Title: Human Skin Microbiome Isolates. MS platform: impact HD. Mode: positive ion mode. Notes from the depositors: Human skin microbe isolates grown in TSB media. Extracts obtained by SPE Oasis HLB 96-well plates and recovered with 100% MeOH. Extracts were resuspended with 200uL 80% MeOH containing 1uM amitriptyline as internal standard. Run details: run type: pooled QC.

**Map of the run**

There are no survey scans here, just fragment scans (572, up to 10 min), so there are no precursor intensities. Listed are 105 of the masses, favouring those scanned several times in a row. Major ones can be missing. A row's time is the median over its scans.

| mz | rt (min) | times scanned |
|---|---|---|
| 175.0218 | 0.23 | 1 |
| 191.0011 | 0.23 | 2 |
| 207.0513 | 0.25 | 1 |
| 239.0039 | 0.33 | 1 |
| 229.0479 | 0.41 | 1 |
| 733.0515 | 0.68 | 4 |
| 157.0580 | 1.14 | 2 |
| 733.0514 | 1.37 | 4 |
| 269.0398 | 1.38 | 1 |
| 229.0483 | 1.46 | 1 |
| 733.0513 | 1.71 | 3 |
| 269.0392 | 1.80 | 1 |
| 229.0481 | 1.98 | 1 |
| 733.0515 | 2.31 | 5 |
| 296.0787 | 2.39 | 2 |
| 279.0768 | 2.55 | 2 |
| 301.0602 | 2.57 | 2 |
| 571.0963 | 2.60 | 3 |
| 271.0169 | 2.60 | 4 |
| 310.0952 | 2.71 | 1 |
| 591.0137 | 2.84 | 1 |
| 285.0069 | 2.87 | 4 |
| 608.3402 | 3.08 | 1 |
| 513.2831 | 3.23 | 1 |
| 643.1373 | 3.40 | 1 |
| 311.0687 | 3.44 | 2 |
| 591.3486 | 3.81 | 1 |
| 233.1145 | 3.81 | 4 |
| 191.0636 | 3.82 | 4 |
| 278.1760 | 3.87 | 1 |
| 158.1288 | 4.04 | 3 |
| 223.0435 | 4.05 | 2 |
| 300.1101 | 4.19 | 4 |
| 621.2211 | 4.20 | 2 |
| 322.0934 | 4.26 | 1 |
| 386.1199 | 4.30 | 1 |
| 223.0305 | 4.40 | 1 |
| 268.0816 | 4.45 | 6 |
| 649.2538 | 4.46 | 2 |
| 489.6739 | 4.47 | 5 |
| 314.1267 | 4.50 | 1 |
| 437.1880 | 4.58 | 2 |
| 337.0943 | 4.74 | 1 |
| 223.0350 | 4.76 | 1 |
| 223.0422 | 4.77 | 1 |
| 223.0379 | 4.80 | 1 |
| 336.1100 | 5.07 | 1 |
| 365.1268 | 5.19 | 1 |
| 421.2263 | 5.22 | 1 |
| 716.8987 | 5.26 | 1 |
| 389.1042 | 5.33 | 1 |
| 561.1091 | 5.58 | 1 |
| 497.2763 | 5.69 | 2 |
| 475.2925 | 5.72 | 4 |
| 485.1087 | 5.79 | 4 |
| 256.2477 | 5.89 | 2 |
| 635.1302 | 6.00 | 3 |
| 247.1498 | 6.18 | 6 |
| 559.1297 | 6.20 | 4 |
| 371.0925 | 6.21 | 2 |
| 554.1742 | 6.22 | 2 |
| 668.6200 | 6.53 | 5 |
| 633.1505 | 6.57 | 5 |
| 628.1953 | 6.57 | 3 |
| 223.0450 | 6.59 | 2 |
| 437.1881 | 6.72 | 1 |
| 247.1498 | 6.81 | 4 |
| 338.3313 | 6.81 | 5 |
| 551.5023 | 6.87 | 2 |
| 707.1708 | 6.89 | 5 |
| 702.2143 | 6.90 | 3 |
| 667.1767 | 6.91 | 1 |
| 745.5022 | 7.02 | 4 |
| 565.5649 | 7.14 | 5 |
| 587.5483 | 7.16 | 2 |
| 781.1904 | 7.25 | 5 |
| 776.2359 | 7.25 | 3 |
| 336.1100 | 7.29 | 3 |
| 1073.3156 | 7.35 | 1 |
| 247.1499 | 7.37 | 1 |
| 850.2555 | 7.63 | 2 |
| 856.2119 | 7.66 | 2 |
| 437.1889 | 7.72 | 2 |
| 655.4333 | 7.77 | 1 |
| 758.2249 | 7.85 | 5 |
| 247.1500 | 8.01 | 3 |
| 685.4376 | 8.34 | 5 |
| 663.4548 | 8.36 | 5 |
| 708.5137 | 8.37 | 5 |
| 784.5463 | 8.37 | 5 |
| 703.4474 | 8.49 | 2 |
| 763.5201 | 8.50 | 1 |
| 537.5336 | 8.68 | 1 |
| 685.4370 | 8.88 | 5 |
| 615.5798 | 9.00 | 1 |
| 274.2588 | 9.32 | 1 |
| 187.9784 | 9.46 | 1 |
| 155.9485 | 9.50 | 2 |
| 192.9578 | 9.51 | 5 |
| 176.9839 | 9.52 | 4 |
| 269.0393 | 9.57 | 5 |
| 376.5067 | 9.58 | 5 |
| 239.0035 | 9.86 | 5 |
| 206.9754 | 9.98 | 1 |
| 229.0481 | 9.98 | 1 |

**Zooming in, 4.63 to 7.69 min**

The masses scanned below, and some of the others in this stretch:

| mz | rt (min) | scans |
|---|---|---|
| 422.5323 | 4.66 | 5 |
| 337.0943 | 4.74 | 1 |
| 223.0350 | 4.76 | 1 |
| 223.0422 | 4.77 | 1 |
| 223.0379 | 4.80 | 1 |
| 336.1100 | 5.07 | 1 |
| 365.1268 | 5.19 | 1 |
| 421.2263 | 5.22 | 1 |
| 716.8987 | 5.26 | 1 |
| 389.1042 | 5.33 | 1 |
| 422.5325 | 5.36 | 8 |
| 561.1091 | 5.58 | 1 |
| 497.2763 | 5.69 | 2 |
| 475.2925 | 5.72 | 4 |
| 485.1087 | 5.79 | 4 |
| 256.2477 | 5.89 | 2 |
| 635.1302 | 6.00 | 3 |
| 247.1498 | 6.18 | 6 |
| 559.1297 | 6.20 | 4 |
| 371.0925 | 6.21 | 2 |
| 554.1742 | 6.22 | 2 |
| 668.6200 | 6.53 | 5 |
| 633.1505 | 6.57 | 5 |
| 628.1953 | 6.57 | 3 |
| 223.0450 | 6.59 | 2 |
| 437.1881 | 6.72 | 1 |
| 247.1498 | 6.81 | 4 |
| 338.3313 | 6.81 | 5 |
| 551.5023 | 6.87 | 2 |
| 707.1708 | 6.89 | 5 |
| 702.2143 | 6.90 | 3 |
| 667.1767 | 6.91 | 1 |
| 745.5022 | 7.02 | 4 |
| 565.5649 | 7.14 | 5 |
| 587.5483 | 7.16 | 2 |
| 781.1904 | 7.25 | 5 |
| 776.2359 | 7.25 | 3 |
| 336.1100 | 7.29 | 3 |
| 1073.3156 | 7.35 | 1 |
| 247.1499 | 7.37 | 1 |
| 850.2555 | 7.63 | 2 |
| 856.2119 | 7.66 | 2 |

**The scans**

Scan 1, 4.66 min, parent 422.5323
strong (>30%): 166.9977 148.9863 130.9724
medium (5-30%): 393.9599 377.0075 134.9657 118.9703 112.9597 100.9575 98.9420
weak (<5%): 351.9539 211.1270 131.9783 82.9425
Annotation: Likely inorganic or metal-containing ion. Estimated probability 0.80.

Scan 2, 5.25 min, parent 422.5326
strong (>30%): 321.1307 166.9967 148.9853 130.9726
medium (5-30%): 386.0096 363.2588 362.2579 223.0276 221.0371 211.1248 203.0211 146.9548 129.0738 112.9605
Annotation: Likely inorganic or metal-containing ion. This scan alone may not settle the call. Estimated probability 0.78.

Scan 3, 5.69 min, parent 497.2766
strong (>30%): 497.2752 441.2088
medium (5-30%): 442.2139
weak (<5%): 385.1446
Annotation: Ion formula probably C26H34N8NaO+. This scan alone may not settle the call.

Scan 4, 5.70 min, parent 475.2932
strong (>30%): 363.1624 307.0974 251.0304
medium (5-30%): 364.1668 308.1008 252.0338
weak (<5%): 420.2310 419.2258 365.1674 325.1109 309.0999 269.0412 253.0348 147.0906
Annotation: Ion formula probably C26H35N8O+. This ion alone may not settle the call. Some main peaks are unassigned, so the spectrum may be mixed.

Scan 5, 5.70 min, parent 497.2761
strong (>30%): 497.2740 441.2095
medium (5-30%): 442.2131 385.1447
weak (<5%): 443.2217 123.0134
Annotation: Ion formula probably C26H34N8NaO+. This scan alone may not settle the call.

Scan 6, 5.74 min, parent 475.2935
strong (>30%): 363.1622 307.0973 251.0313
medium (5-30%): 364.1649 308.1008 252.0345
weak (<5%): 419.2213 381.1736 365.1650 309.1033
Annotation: Ion formula probably C26H35N8O+. This ion alone may not settle the call. Some main peaks are unassigned, so the spectrum may be mixed.

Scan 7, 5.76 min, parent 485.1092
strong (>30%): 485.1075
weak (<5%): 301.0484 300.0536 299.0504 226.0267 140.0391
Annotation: Likely siloxane background ion. This scan alone may not settle the call. Estimated probability 0.93.

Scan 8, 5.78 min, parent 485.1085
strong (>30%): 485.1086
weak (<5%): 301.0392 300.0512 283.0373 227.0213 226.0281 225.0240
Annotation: Likely siloxane background ion. This scan alone may not settle the call. Estimated probability 0.93.

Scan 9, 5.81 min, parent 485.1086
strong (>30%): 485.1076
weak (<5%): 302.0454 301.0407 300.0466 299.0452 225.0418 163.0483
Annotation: Likely siloxane background ion. This scan alone may not settle the call. Estimated probability 0.93.

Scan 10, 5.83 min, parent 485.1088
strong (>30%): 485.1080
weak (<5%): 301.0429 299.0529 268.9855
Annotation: Likely siloxane background ion. This scan alone may not settle the call. Estimated probability 0.93.

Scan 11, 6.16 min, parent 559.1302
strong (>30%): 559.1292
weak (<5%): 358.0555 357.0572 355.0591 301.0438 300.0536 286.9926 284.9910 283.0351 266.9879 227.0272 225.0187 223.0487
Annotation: Ion formula probably C26H25ClN6NaO3S+. This scan alone may not settle the call. Estimated probability 0.69.
Candidates for C26H25ClN6O3S [M+Na]+, with the chance of each: N#CCCN(C1CCCC1)S(=O)(=O)c1ccc(Nc2ncc3c(n2)-c2ccc(Cl)cc2NC(=O)C3)cc1 (0.08); [C-]#[N+]CCN(C1CCCC1)S(=O)(=O)c1ccc(Nc2ncc3c(n2)-c2ccc(Cl)cc2NC(=O)C3)cc1 (0.03); something else (0.89)
Assigned peaks: m/z 284.9910 C11H5ClN3NaO3+•; m/z 559.1292 C26H25ClN6NaO3S+ (precursor)

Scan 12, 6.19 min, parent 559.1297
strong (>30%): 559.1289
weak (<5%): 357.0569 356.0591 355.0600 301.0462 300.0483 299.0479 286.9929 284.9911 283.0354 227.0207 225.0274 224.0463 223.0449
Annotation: Ion formula probably C26H25ClN6NaO3S+. This scan alone may not settle the call. Estimated probability 0.69.
Candidates for C26H25ClN6O3S [M+Na]+, with the chance of each: N#CCCN(C1CCCC1)S(=O)(=O)c1ccc(Nc2ncc3c(n2)-c2ccc(Cl)cc2NC(=O)C3)cc1 (0.08); [C-]#[N+]CCN(C1CCCC1)S(=O)(=O)c1ccc(Nc2ncc3c(n2)-c2ccc(Cl)cc2NC(=O)C3)cc1 (0.03); something else (0.89)
Assigned peaks: m/z 225.0274 C10H6N2NaO3+; m/z 284.9911 C11H5ClN3NaO3+•; m/z 559.1289 C26H25ClN6NaO3S+ (precursor)

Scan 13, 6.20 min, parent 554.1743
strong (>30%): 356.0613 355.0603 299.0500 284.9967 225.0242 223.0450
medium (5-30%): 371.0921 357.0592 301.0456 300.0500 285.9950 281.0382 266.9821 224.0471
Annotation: Ion formula probably C26H29ClN7O3S+. This ion alone may not settle the call. Estimated probability 0.64.
Assigned peaks: m/z 225.0242 C10H10ClN2S+; m/z 301.0456 C17H14ClOS+; m/z 371.0921 C16H15N6O3S+

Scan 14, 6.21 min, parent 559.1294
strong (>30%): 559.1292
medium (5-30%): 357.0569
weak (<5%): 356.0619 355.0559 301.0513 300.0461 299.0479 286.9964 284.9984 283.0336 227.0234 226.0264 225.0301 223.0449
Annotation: Ion formula probably C26H25ClN6NaO3S+. This scan alone may not settle the call. Estimated probability 0.69.
Candidates for C26H25ClN6O3S [M+Na]+, with the chance of each: N#CCCN(C1CCCC1)S(=O)(=O)c1ccc(Nc2ncc3c(n2)-c2ccc(Cl)cc2NC(=O)C3)cc1 (0.08); [C-]#[N+]CCN(C1CCCC1)S(=O)(=O)c1ccc(Nc2ncc3c(n2)-c2ccc(Cl)cc2NC(=O)C3)cc1 (0.03); something else (0.89)
Assigned peaks: m/z 356.0619 C18H15ClN3OS+; m/z 559.1292 C26H25ClN6NaO3S+ (precursor)

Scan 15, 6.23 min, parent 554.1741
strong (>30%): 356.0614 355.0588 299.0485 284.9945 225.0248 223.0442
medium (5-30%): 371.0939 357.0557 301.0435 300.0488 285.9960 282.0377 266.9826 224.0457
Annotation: Ion formula probably C26H29ClN7O3S+. This ion alone may not settle the call. Estimated probability 0.66.
Assigned peaks: m/z 225.0248 C10H10ClN2S+; m/z 300.0488 C16H13ClN2S+•; m/z 355.0588 C17H12ClN4O3+

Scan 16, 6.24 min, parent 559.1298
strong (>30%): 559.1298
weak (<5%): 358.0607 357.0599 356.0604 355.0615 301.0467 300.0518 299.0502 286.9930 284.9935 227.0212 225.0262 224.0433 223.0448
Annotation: Ion formula probably C26H25ClN6NaO3S+. This scan alone may not settle the call. Estimated probability 0.69.
Candidates for C26H25ClN6O3S [M+Na]+, with the chance of each: N#CCCN(C1CCCC1)S(=O)(=O)c1ccc(Nc2ncc3c(n2)-c2ccc(Cl)cc2NC(=O)C3)cc1 (0.08); [C-]#[N+]CCN(C1CCCC1)S(=O)(=O)c1ccc(Nc2ncc3c(n2)-c2ccc(Cl)cc2NC(=O)C3)cc1 (0.03); something else (0.89)
Assigned peaks: m/z 224.0433 C10H7N3NaO2+; m/z 358.0607 C20H14ClNNaO2+; m/z 559.1298 C26H25ClN6NaO3S+ (precursor)

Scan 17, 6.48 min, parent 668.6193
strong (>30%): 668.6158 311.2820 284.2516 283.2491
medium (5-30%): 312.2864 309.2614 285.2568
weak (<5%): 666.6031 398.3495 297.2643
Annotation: Ion formula probably C41H82NO5+. This scan alone may not settle the call.

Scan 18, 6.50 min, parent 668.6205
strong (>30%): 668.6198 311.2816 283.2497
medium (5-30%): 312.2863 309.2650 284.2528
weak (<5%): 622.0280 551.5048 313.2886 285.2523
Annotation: Ion formula probably C41H82NO5+. This scan alone may not settle the call. Estimated probability 0.75.

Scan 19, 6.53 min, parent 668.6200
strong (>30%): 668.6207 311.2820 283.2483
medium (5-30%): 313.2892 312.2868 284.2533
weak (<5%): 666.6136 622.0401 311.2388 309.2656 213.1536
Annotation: Ion formula probably C41H82NO5+. This scan alone may not settle the call.

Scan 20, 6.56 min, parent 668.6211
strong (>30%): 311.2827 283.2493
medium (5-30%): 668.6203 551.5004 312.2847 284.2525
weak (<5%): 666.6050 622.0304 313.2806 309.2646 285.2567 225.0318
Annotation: Ion formula probably C41H82NO5+. This scan alone may not settle the call.

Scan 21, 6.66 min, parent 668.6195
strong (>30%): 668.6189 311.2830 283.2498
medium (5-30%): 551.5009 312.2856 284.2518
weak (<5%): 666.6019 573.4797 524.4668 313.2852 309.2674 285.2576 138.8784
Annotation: Ion formula probably C41H82NO5+. This scan alone may not settle the call. Estimated probability 0.74.

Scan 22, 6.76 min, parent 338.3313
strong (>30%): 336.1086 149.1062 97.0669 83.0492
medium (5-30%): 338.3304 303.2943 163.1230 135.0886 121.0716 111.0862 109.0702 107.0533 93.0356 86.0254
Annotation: Losses from the precursor: H2O + NH3 to 303.2943. Fragments with one fitting formula: 83.0492 C5H7O+. No formula scored well. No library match.

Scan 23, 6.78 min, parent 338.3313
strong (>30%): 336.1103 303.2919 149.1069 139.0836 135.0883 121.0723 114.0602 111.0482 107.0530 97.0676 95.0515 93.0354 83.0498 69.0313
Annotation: No formula scored well. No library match.

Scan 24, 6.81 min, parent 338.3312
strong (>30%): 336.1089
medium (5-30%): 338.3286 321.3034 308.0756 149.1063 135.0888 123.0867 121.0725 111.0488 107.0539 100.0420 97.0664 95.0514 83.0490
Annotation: Losses from the precursor: NH3 to 321.3034. Fragments with one fitting formula: 83.0490 C5H7O+. No formula scored well. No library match.

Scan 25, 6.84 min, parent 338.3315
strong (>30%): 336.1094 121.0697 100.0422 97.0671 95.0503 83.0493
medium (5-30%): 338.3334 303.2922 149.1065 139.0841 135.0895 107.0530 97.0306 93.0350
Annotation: Fragments with one fitting formula: 83.0493 C5H7O+. No formula scored well. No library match.

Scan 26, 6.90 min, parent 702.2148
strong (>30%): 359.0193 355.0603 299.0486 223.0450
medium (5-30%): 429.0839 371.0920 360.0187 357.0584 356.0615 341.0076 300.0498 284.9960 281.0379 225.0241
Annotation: Tentative formulas, best first: C32H36N3O15+ 0.25. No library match.

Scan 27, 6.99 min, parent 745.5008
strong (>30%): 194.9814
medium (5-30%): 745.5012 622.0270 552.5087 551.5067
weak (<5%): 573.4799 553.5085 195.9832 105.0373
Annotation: Ion formula probably C38H75NaO10P+.

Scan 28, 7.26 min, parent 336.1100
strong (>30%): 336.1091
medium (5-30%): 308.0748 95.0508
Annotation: Ion formula probably C17H14N5O3+. This scan alone may not settle the call.

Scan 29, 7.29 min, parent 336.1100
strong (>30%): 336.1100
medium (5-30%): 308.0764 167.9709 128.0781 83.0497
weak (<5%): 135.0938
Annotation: Ion formula probably C17H14N5O3+. This scan alone may not settle the call.

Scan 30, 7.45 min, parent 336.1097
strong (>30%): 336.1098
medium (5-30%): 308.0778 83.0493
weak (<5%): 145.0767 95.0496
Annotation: Likely formula C17H13N5O3 ([M+H]+, ion C17H14N5O3+). Estimated probability 0.84.
Candidates for C17H13N5O3 [M+H]+, with the chance of each: CCOC(=O)c1ccc(-n2ccc3c(cnc4ncnn43)c2=O)cc1 (0.10); something else (0.90)
Assigned peaks: m/z 83.0493 C5H7O+; m/z 95.0496 C6H7O+; m/z 145.0767 C9H9N2+; m/z 308.0778 C15H10N5O3+ (loss of C2H4); m/z 336.1098 C17H14N5O3+ (precursor)

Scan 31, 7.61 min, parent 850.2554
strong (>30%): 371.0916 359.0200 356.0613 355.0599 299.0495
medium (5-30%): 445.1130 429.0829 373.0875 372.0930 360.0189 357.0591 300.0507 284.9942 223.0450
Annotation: Ion formula probably C42H44NO18+. This ion alone may not settle the call. Estimated probability 0.80.
Assigned peaks: m/z 223.0450 C7H11O8+; m/z 360.0189 C12H10NO12+; m/z 371.0916 C23H15O5+; m/z 429.0829 C21H17O10+; m/z 445.1130 C22H21O10+

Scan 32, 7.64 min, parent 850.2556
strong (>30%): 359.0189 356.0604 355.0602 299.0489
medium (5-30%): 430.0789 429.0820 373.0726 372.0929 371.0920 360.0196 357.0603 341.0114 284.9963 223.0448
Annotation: Ion formula probably C42H44NO18+. This ion alone may not settle the call. Estimated probability 0.77.
Assigned peaks: m/z 223.0448 C7H11O8+; m/z 284.9963 C6H7NO12+•; m/z 356.0604 C14H14NO10+; m/z 357.0603 C18H13O8+; m/z 371.0920 C23H15O5+; m/z 429.0820 C21H17O10+

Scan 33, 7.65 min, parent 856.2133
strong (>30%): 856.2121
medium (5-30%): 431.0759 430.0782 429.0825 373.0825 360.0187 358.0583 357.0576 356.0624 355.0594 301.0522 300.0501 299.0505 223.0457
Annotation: Ion formula probably C42H40NaO18+. The selected precursor is its M+1 isotope peak. Estimated probability 0.75.

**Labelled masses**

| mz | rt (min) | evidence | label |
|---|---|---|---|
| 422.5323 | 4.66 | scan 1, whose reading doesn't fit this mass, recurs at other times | unassigned (perhaps background, or a peak's tail) |
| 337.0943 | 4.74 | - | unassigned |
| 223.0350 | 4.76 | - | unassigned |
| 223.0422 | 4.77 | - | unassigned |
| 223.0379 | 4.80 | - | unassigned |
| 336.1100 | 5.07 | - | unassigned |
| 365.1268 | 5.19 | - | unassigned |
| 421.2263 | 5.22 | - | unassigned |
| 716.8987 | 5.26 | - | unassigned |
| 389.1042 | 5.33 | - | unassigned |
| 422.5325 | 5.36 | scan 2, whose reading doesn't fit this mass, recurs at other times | unassigned (perhaps background, or a peak's tail) |
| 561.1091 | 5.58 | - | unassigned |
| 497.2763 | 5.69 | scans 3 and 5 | tentatively C26H34N8NaO+ |
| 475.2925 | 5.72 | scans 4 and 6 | tentatively C26H35N8O+ (the spectrum may be mixed) |
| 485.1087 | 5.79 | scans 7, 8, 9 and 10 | probably a siloxane background ion |
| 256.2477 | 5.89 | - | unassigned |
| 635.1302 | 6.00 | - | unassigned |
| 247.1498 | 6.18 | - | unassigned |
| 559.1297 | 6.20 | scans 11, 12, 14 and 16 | tentatively C26H25ClN6NaO3S+ |
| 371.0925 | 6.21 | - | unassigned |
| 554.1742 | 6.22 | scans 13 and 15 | tentatively C26H29ClN7O3S+ |
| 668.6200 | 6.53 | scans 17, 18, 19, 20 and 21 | tentatively C41H82NO5+ |
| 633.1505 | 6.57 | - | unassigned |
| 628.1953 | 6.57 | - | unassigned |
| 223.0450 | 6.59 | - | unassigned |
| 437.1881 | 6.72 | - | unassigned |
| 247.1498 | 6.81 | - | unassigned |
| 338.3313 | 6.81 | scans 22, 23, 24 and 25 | unassigned |
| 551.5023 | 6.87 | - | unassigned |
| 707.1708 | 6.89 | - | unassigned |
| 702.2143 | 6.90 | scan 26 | unassigned |
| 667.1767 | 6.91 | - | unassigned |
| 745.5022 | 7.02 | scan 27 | tentatively C38H75NaO10P+ |
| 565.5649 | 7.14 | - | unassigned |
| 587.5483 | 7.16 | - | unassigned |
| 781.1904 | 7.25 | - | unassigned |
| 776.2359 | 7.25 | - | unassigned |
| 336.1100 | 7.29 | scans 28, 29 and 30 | probably C17H13N5O3 [M+H]+ |
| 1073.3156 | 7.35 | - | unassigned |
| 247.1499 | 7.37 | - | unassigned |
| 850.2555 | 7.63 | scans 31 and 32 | tentatively C42H44NO18+ |
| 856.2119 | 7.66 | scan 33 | perhaps an isotope peak of C42H40NaO18+ |